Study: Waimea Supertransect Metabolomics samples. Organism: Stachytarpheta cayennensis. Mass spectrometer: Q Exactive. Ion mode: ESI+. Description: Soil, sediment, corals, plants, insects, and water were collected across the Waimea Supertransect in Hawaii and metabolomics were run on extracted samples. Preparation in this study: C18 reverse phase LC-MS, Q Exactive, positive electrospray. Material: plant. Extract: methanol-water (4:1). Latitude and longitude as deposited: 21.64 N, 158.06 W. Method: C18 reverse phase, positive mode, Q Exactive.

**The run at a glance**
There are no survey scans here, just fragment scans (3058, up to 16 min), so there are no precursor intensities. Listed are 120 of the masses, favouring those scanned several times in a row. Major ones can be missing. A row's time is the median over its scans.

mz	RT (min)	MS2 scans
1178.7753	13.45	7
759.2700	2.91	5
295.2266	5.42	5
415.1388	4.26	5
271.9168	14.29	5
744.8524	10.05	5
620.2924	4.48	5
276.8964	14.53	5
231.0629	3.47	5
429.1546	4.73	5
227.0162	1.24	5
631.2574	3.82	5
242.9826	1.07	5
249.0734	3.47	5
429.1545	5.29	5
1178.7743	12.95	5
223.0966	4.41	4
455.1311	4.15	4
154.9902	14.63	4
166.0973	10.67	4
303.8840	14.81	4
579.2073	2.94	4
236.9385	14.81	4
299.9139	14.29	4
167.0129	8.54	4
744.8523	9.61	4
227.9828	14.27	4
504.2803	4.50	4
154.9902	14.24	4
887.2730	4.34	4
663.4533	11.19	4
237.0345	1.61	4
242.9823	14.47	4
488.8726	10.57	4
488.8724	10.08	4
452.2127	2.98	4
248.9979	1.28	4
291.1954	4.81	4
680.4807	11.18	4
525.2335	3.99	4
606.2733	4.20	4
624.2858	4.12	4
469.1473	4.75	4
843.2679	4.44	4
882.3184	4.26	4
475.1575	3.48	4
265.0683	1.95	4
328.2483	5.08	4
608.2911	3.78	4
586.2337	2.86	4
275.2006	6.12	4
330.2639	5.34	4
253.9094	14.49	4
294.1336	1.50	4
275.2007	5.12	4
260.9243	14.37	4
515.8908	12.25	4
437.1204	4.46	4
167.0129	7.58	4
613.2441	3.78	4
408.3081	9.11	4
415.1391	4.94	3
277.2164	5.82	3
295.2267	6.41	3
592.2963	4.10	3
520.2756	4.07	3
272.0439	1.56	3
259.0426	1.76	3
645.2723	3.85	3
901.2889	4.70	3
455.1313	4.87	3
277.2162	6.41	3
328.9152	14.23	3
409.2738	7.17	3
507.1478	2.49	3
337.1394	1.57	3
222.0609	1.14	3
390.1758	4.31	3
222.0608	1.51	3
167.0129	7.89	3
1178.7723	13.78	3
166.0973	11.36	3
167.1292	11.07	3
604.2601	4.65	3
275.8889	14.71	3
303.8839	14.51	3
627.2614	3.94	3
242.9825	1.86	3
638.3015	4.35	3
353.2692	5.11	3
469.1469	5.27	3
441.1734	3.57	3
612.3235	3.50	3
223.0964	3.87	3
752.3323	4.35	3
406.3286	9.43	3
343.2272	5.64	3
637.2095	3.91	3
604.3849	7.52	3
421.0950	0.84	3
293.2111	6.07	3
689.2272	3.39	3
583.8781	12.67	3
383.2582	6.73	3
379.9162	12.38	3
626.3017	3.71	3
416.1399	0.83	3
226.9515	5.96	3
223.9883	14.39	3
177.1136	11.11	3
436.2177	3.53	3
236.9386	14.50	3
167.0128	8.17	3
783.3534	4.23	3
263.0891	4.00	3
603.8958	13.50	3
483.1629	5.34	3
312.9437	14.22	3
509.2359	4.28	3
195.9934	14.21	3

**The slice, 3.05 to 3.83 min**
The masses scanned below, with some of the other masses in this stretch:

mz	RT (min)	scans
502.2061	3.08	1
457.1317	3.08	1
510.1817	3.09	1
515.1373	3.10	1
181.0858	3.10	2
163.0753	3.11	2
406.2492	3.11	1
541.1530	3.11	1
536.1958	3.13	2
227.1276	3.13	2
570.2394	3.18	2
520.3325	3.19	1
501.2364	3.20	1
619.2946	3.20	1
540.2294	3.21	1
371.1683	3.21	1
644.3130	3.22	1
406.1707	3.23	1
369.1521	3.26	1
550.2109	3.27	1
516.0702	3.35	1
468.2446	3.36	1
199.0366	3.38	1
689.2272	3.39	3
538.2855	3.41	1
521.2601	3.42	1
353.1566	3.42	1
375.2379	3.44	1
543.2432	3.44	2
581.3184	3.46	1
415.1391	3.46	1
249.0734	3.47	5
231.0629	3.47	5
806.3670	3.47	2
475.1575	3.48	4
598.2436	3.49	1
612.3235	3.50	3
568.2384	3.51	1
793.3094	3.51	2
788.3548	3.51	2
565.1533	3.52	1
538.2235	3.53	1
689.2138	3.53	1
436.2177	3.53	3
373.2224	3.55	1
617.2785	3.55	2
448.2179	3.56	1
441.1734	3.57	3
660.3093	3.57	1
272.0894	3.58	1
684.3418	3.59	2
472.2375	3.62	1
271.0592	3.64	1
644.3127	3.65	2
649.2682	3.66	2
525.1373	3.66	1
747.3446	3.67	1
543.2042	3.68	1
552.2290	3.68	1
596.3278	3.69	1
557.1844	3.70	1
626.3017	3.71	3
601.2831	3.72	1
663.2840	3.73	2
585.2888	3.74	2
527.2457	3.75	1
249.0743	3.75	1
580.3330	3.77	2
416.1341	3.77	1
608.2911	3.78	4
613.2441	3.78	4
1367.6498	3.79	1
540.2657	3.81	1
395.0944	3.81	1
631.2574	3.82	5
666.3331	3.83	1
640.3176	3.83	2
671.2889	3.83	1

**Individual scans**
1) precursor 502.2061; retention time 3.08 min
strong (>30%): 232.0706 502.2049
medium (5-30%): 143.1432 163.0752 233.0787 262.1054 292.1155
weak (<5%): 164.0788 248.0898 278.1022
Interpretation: Likely formula C24H33NO9 ([M+Na]+, ion C24H33NNaO9+). (p = 0.72).
Structure candidates for C24H33NO9 [M+Na]+, most likely first: COc1cc(C(NCCO)C(CO)Oc2c(OC)cc(C=CCO)cc2OC)cc(OC)c1O (in silico): 16% | not listed: 84%
Peak assignments: m/z 143.1432 C9H19O+ | m/z 163.0752 C10H11O2+ | m/z 232.0706 C11H13NaO4+• | m/z 233.0787 C11H14NaO4+ | m/z 248.0898 C11H15NNaO4+ | m/z 262.1054 C12H17NNaO4+ | m/z 278.1022 C14H16NO5+ | m/z 292.1155 C13H19NNaO5+ | m/z 502.2049 precursor

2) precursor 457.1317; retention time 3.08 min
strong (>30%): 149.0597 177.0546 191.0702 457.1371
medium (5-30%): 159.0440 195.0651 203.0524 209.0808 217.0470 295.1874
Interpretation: Likely formula C18H26O12 ([M+Na]+, ion C18H26NaO12+). (p = 0.99). Class: Prenol lipids.
Peak assignments: m/z 149.0597 C9H9O2+ | m/z 159.0440 C10H7O2+ | m/z 177.0546 C10H9O3+ | m/z 191.0702 C11H11O3+ | m/z 195.0651 C10H11O4+ | m/z 203.0524 C6H12NaO6+ | m/z 209.0808 C11H13O4+ | m/z 217.0470 C10H10NaO4+ | m/z 457.1371 precursor

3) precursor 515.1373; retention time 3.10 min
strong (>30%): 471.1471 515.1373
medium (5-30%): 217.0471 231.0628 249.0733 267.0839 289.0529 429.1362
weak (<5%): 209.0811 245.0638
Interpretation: Likely formula C20H28O14 ([M+Na]+, ion C20H28NaO14+). (p = 0.99).
Structure candidates for C20H28O14 [M+Na]+, most likely first: COC(=O)C1=COC(OC2OC(COC(=O)CC(=O)O)C(O)C(O)C2O)C2C1C(O)CC2(C)O (in silico): 12% | not listed: 88%
Peak assignments: m/z 209.0811 C11H13O4+ | m/z 217.0471 C10H10NaO4+ | m/z 231.0628 C11H12NaO4+ | m/z 245.0638 C8H14NaO7+ | m/z 249.0733 C11H14NaO5+ | m/z 267.0839 C11H16NaO6+ | m/z 289.0529 C9H14NaO9+ | m/z 471.1471 C19H28NaO12+ (loss of CO2) | m/z 515.1373 precursor

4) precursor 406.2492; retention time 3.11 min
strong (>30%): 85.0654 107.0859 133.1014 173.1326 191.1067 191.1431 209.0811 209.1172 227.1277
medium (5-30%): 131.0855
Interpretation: Small ions: 173.1326 C13H17+, 133.1014 C10H13+, 131.0855 C10H11+, 107.0859 C8H11+, 85.0654 C5H9O+. Formula: undetermined. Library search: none.

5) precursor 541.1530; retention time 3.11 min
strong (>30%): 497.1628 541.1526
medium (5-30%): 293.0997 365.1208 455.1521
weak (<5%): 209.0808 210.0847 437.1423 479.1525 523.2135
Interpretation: Likely formula C22H30O14 ([M+Na]+, ion C22H30NaO14+). (p = 0.94).
Peak assignments: m/z 293.0997 C13H18NaO6+ | m/z 365.1208 C16H22NaO8+ | m/z 455.1521 C19H28NaO11+ (loss of C3H2O3) | m/z 497.1628 C21H30NaO12+ (loss of CO2) | m/z 541.1526 precursor

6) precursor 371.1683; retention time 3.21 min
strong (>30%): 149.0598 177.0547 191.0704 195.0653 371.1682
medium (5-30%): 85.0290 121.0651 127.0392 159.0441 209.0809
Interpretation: Small ions: 127.0392 C6H7O3+, 121.0651 C8H9O+, 85.0290 C4H5O2+. Formula: undetermined. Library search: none.

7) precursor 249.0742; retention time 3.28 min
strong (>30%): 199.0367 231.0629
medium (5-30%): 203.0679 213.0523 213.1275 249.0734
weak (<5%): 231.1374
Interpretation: [M+Na]+ of C11H14O5; best candidate, uncertain: Genipin, COC(=O)C1=COC(O)C2C(CO)=CCC12. (p = 0.58). Class: Prenol lipids.
Structure candidates for C11H14O5 [M+Na]+, most likely first: Genipin, COC(=O)C1=COC(O)C2C(CO)=CCC12: 58% | COC(=O)C1=C2CCC(C)=C2C(O)OC1O: 7% | not listed: 35%
Peak assignments: m/z 203.0679 C10H12NaO3+ (loss of CH2O2) | m/z 231.0629 C11H12NaO4+ (loss of H2O) | m/z 249.0734 precursor

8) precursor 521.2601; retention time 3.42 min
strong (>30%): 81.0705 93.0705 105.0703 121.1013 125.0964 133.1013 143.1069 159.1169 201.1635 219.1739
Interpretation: Tentative composition C24H41O12+. (p = 0.90).
Peak assignments: m/z 81.0705 C6H9+ | m/z 93.0705 C7H9+ | m/z 105.0703 C8H9+ | m/z 121.1013 C9H13+ | m/z 125.0964 C8H13O+ | m/z 133.1013 C10H13+ | m/z 143.1069 C8H15O2+ | m/z 159.1169 C12H15+ | m/z 201.1635 C15H21+

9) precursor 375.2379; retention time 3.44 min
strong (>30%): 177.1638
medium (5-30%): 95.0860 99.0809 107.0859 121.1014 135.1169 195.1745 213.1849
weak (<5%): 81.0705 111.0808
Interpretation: Tentatively Tsangane L 3-glucoside, CC1=C(CCC(C)O)C(C)(C)CC(OC2OC(CO)C(O)C(O)C2O)C1 or a related isomer (C19H34O7, [M+H]+). (p = 0.65). Class: Prenol lipids.
Structure candidates for C19H34O7 [M+H]+, most likely first: Tsangane L 3-glucoside, CC1=C(CCC(C)O)C(C)(C)CC(OC2OC(CO)C(O)C(O)C2O)C1: 34% | CC1=C(CCC(C)OC2OC(CO)C(O)C(O)C2O)C(C)(C)CC(O)C1: 12% | not listed: 54%
Peak assignments: m/z 81.0705 C6H9+ | m/z 95.0860 C7H11+ | m/z 99.0809 C6H11O+ | m/z 107.0859 C8H11+ | m/z 111.0808 C7H11O+ | m/z 121.1014 C9H13+ | m/z 135.1169 C10H15+ | m/z 177.1638 C13H21+ | m/z 195.1745 C13H23O+ | m/z 213.1849 C13H25O2+

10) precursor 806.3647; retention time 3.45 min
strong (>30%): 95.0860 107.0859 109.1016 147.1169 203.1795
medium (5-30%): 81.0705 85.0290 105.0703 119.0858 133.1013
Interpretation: Small ions: 147.1169 C11H15+, 133.1013 C10H13+, 119.0858 C9H11+, 109.1016 C8H13+, 107.0859 C8H11+, 105.0703 C8H9+, 95.0860 C7H11+, 85.0290 C4H5O2+, 81.0705 C6H9+. Formula: undetermined. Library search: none.

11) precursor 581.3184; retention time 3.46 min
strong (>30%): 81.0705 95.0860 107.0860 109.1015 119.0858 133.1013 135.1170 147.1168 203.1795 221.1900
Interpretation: Likely formula C27H48O13 ([M+H]+, ion C27H49O13+). (p = 0.87).
Peak assignments: m/z 81.0705 C6H9+ | m/z 95.0860 C7H11+ | m/z 107.0860 C8H11+ | m/z 109.1015 C8H13+ | m/z 119.0858 C9H11+ | m/z 133.1013 C10H13+ | m/z 135.1170 C10H15+ | m/z 147.1168 C11H15+ | m/z 203.1795 C15H23+ | m/z 221.1900 C15H25O+

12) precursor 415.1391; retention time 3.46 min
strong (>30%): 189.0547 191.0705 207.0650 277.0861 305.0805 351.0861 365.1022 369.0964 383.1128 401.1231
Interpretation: Precursor loses CH4O to 383.1128. Formula: undetermined. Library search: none.

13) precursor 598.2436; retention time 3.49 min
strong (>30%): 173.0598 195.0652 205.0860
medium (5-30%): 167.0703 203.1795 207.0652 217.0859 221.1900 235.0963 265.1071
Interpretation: Candidate ion formulas, none certain: C35H36NO8+, score 0.72. Top candidate: [M+H]+ of C35H35NO8. Assuming C35H36NO8+: assigned product ions: 265.1071 C14H17O5+, 235.0963 C13H15O4+, 221.1900 C15H25O+, 217.0859 C13H13O3+, 207.0652 C11H11O4+, 205.0860 C12H13O3+, 203.1795 C15H23+, 195.0652 C10H11O4+, 173.0598 C11H9O2+, 167.0703 C9H11O3+. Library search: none.

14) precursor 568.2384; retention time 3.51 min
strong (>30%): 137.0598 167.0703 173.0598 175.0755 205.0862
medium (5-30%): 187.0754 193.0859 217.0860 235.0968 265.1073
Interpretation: Tentatively Isoeucommin A, COc1cc(C2OCC3C(c4cc(OC)c(O)c(OC)c4)OCC23)ccc1OC1OC(CO)C(O)C(O)C1O or a related isomer (C27H34O12, [M+NH4]+). (p = 0.52). Class: Lignan glycosides.
Structure candidates for C27H34O12 [M+NH4]+, most likely first: Isoeucommin A, COc1cc(C2OCC3C(c4cc(OC)c(O)c(OC)c4)OCC23)ccc1OC1OC(CO)C(O)C(O)C1O: 26% | Eucommin A, COc1cc(C2OCC3C(c4cc(OC)c(OC5OC(CO)C(O)C(O)C5O)c(OC)c4)OCC23)ccc1O: 11% | not listed: 63%
Peak assignments: m/z 137.0598 C8H9O2+ | m/z 167.0703 C9H11O3+ | m/z 173.0598 C11H9O2+ | m/z 175.0755 C11H11O2+ | m/z 187.0754 C12H11O2+ | m/z 193.0859 C11H13O3+ | m/z 205.0862 C12H13O3+ | m/z 217.0860 C13H13O3+ | m/z 235.0968 C13H15O4+ | m/z 265.1073 C14H17O5+

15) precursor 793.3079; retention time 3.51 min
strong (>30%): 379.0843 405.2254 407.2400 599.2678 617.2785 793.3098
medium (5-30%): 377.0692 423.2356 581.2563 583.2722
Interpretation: Precursor loses C6H8O6 to 617.2785. Formula: undetermined. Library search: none.

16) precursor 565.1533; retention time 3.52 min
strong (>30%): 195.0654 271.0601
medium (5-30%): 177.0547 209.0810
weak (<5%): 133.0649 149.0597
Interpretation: Candidate ion formulas, none certain: C26H29O14+, score 0.37; C24H30NaO14+, score 0.34; C19H34O17P+, score 0.19. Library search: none.

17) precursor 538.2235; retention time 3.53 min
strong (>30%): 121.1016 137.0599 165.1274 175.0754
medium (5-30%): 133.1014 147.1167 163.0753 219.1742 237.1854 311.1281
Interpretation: Small ions: 165.1274 C11H17O+, 147.1167 C11H15+, 133.1014 C10H13+, 121.1016 C9H13+. Candidate ion formulas, none certain: C33H32NO6+, score 0.22. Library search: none.

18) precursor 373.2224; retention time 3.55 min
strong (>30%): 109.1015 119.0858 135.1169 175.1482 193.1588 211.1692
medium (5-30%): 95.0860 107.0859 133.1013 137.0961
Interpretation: Likely formula C19H32O7 ([M+H]+, ion C19H33O7+). (p = 0.98). Class: Fatty Acyls.
Structure candidates for C19H32O7 [M+H]+, most likely first: CC1=CC(=O)CC(C)(C)C1CCC(C)OC1OC(CO)C(O)C(O)C1O: 12% | not listed: 88%
Peak assignments: m/z 95.0860 C7H11+ | m/z 107.0859 C8H11+ | m/z 109.1015 C8H13+ | m/z 119.0858 C9H11+ | m/z 133.1013 C10H13+ | m/z 135.1169 C10H15+ | m/z 137.0961 C9H13O+ | m/z 175.1482 C13H19+ | m/z 193.1588 C13H21O+ | m/z 211.1692 C13H23O2+

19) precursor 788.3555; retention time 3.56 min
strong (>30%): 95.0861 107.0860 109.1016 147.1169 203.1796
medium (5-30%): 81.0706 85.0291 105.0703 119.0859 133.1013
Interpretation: Small ions: 147.1169 C11H15+, 133.1013 C10H13+, 119.0859 C9H11+, 109.1016 C8H13+, 107.0860 C8H11+, 105.0703 C8H9+, 95.0861 C7H11+, 85.0291 C4H5O2+, 81.0706 C6H9+. Formula: undetermined. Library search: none.

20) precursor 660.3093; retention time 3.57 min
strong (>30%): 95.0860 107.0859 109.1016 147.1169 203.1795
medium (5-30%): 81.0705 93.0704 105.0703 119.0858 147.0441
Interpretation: Small ions: 147.1169 C11H15+, 119.0858 C9H11+, 109.1016 C8H13+, 107.0859 C8H11+, 105.0703 C8H9+, 95.0860 C7H11+, 93.0704 C7H9+, 81.0705 C6H9+. Candidate ion formulas, none certain: C27H50NO17+, score 0.11. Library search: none.

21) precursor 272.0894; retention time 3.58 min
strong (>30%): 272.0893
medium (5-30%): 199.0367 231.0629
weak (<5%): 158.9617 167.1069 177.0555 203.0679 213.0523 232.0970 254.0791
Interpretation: Tentative composition C13H15NNaO4+. Another ion of the same compound would help confirm this. (p = 0.85).
Peak assignments: m/z 199.0367 C10H8NaO3+ (loss of C3H7NO) | m/z 203.0679 C10H12NaO3+ (loss of C3H3NO) | m/z 213.0523 C11H10NaO3+ (loss of C2H5NO) | m/z 231.0629 C11H12NaO4+ (loss of C2H3N) | m/z 254.0791 C13H13NNaO3+ (loss of H2O) | m/z 272.0893 precursor

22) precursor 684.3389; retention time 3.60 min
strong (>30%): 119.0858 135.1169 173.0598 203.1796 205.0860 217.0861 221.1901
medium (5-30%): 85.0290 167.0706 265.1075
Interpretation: Small ions: 135.1169 C10H15+, 119.0858 C9H11+, 85.0290 C4H5O2+. Candidate ion formulas, none certain: C37H50NO11+, score 0.28. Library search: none.

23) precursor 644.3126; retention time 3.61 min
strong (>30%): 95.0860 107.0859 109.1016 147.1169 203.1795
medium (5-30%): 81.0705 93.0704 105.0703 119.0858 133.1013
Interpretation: Tentative composition C27H50NO16+. Another ion of the same compound would help confirm this. (p = 0.74).
Peak assignments: m/z 81.0705 C6H9+ | m/z 93.0704 C7H9+ | m/z 95.0860 C7H11+ | m/z 105.0703 C8H9+ | m/z 107.0859 C8H11+ | m/z 109.1016 C8H13+ | m/z 119.0858 C9H11+ | m/z 133.1013 C10H13+ | m/z 147.1169 C11H15+ | m/z 203.1795 C15H23+

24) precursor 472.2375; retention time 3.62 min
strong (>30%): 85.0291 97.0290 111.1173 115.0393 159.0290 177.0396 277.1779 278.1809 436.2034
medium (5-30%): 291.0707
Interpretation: Likely formula C19H34O12 ([M+NH4]+, ion C19H38NO12+). (p = 0.72).
Peak assignments: m/z 85.0291 C4H5O2+ | m/z 97.0290 C5H5O2+ | m/z 111.1173 C8H15+ | m/z 115.0393 C5H7O3+ | m/z 159.0290 C6H7O5+ | m/z 177.0396 C6H9O6+

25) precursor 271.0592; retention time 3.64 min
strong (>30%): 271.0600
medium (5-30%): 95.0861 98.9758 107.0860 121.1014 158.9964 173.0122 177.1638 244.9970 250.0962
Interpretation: Formula: undetermined. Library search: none.

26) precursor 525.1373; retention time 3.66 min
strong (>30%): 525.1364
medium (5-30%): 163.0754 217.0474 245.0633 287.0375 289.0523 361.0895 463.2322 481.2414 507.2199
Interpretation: Composition C25H26NaO11+; not identified further. Another ion of the same compound would help confirm this.

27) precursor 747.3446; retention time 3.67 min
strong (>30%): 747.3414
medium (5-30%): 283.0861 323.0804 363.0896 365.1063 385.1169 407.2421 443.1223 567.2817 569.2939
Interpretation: Precursor loses C6H12O6 to 567.2817. Formula: undetermined. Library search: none.

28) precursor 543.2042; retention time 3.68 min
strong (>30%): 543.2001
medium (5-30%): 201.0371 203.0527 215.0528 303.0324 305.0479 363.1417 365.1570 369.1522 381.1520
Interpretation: Precursor loses C6H10O5 to 381.1520, C6H12O6 to 363.1417. Candidate ion formulas, none certain: C23H36NaO13+, score 0.24. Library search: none.

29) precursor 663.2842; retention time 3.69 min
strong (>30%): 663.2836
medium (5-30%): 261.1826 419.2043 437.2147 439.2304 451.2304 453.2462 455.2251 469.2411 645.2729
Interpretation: Tentative composition C28H48NaO16+. Another ion of the same compound would help confirm this. (p = 0.62).
Peak assignments: m/z 261.1826 C15H26NaO2+ | m/z 419.2043 C21H32NaO7+ | m/z 437.2147 C21H34NaO8+ | m/z 439.2304 C21H36NaO8+ | m/z 451.2304 C22H36NaO8+ | m/z 453.2462 C22H38NaO8+ | m/z 455.2251 C21H36NaO9+ | m/z 469.2411 C22H38NaO9+ | m/z 645.2729 C28H46NaO15+ (loss of H2O) | m/z 663.2836 precursor

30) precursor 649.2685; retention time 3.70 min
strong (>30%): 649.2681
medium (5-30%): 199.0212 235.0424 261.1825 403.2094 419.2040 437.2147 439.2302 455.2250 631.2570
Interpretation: Tentative composition C27H46NaO16+. (p = 0.82).
Peak assignments: m/z 199.0212 C6H8NaO6+ | m/z 235.0424 C6H12NaO8+ | m/z 261.1825 C15H26NaO2+ | m/z 403.2094 C21H32NaO6+ | m/z 419.2040 C21H32NaO7+ | m/z 437.2147 C21H34NaO8+ | m/z 439.2302 C21H36NaO8+ | m/z 455.2250 C21H36NaO9+ | m/z 631.2570 C27H44NaO15+ (loss of H2O) | m/z 649.2681 precursor

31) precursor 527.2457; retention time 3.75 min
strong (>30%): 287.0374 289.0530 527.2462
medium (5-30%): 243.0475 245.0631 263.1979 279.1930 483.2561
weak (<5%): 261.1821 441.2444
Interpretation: Likely formula C24H40O11 ([M+Na]+, ion C24H40NaO11+). (p = 0.89).
Peak assignments: m/z 243.0475 C8H12NaO7+ | m/z 245.0631 C8H14NaO7+ | m/z 263.1979 C15H28NaO2+ | m/z 279.1930 C15H28NaO3+ | m/z 287.0374 C9H12NaO9+ | m/z 289.0530 C9H14NaO9+ | m/z 483.2561 C23H40NaO9+ (loss of CO2) | m/z 527.2462 precursor

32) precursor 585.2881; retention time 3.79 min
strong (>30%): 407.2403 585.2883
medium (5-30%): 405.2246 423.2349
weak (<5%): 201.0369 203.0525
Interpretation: Likely formula C27H46O12 ([M+Na]+, ion C27H46NaO12+). (p = 0.99). Class: Prenol lipids.
Peak assignments: m/z 201.0369 C6H10NaO6+ | m/z 203.0525 C6H12NaO6+ | m/z 405.2246 C21H34NaO6+ | m/z 407.2403 C21H36NaO6+ | m/z 585.2883 precursor

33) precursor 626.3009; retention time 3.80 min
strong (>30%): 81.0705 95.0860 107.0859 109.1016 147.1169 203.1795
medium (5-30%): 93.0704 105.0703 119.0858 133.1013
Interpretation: Likely formula C27H44O15 ([M+NH4]+, ion C27H48NO15+). (p = 0.77).
Peak assignments: m/z 81.0705 C6H9+ | m/z 93.0704 C7H9+ | m/z 95.0860 C7H11+ | m/z 105.0703 C8H9+ | m/z 107.0859 C8H11+ | m/z 109.1016 C8H13+ | m/z 119.0858 C9H11+ | m/z 133.1013 C10H13+ | m/z 147.1169 C11H15+ | m/z 203.1795 C15H23+

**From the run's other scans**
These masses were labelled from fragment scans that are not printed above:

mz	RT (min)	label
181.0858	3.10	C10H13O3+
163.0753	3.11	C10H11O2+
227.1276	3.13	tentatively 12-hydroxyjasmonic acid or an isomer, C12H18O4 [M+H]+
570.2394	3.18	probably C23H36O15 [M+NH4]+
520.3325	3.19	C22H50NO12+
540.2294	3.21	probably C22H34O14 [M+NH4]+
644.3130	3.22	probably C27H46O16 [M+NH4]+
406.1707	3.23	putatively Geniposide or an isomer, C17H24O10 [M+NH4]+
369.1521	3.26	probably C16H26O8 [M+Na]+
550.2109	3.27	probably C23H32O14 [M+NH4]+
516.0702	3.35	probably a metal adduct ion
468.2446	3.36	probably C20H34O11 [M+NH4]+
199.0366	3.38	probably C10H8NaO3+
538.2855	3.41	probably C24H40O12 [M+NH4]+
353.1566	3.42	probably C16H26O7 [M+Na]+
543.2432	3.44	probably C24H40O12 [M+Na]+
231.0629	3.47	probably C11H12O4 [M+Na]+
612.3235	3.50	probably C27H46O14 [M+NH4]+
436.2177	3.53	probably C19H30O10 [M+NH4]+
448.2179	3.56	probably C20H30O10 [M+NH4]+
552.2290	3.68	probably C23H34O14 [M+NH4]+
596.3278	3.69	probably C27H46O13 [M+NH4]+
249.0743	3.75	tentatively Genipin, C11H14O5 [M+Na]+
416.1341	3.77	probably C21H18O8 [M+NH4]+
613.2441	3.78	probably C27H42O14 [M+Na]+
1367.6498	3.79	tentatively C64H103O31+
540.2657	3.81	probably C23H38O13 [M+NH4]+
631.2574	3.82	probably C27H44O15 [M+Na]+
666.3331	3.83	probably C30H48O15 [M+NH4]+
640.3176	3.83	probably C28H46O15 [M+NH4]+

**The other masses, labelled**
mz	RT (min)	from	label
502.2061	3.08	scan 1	probably C24H33NO9 [M+Na]+
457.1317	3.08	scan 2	probably C18H26O12 [M+Na]+
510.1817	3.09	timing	probably [M+NH4]+ of the molecule that gives 515.1373 (C20H28O14)
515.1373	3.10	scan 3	probably C20H28O14 [M+Na]+
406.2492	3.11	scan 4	not assigned
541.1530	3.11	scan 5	probably C22H30O14 [M+Na]+
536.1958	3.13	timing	probably [M+NH4]+ of the molecule that gives 541.1530 (C22H30O14)
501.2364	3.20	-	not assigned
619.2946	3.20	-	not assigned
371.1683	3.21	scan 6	not assigned
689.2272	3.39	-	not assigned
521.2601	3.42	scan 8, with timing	probably [M+H]+ of the molecule that gives 538.2855 (C24H40O12)
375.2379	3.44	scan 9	tentatively Tsangane L 3-glucoside or an isomer, C19H34O7 [M+H]+
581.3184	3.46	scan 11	probably C27H48O13 [M+H]+
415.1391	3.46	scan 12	not assigned
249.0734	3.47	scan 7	tentatively Genipin, C11H14O5 [M+Na]+
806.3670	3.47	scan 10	not assigned
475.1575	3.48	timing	probably [2M+Na]+ of the molecule that gives 249.0734 (tentatively Genipin)
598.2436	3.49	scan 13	not assigned
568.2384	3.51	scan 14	tentatively Isoeucommin A or an isomer, C27H34O12 [M+NH4]+
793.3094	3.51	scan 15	not assigned
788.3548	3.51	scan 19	not assigned
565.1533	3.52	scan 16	not assigned
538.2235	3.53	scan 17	not assigned
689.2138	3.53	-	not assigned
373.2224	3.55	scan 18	probably C19H32O7 [M+H]+
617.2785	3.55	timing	probably [M+Na]+ of the molecule that gives 612.3235 (C27H46O14)
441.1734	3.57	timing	probably [M+Na]+ of the molecule that gives 436.2177 (C19H30O10)
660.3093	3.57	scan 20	not assigned
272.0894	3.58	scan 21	tentatively C13H15NNaO4+
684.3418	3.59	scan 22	not assigned
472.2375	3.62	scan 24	probably C19H34O12 [M+NH4]+
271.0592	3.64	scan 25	not assigned
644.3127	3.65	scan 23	tentatively C27H50NO16+
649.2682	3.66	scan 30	tentatively C27H46NaO16+
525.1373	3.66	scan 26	probably C25H26NaO11+
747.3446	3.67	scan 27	not assigned
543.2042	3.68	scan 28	not assigned
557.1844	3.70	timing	probably [M+Na]+ of the molecule that gives 552.2290 (C23H34O14)
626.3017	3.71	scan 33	probably C27H44O15 [M+NH4]+
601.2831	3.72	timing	probably [M+Na]+ of the molecule that gives 596.3278 (C27H46O13)
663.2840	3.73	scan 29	tentatively C28H48NaO16+
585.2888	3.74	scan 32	probably C27H46O12 [M+Na]+
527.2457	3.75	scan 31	probably C24H40O11 [M+Na]+
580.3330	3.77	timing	probably [M+NH4]+ of the molecule that gives 585.2888 (C27H46O12)
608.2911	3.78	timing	probably [M+NH4]+ of the molecule that gives 613.2441 (C27H42O14)
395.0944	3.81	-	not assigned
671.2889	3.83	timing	probably [M+Na]+ of the molecule that gives 666.3331 (C30H48O15)

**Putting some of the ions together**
- At 3.10 min, 2 masses probably come from one molecule, C20H28O14: 515.1373 [M+Na]+ and 510.1817 [M+NH4]+.
- At 3.11 min, 2 masses probably come from one molecule, C22H30O14: 541.1530 [M+Na]+ and 536.1958 [M+NH4]+.
- At 3.41 min, 2 masses probably come from one molecule, C24H40O12: 538.2855 [M+NH4]+ and 521.2601 [M+H]+.
- At 3.47 min, 2 masses probably come from one molecule, tentatively Genipin (C11H14O5): 249.0734 [M+Na]+ and 475.1575 [2M+Na]+.
- At 3.50 min, 2 masses probably come from one molecule, C27H46O14: 612.3235 [M+NH4]+ and 617.2785 [M+Na]+.
- At 3.53 min, 2 masses probably come from one molecule, C19H30O10: 436.2177 [M+NH4]+ and 441.1734 [M+Na]+.
- At 3.68 min, 2 masses probably come from one molecule, C23H34O14: 552.2290 [M+NH4]+ and 557.1844 [M+Na]+.
- At 3.69 min, 2 masses probably come from one molecule, C27H46O13: 596.3278 [M+NH4]+ and 601.2831 [M+Na]+.
- At 3.74 min, 2 masses probably come from one molecule, C27H46O12: 585.2888 [M+Na]+ and 580.3330 [M+NH4]+.
- At 3.78 min, 2 masses probably come from one molecule, C27H42O14: 613.2441 [M+Na]+ and 608.2911 [M+NH4]+.
- At 3.83 min, 2 masses probably come from one molecule, C30H48O15: 666.3331 [M+NH4]+ and 671.2889 [M+Na]+.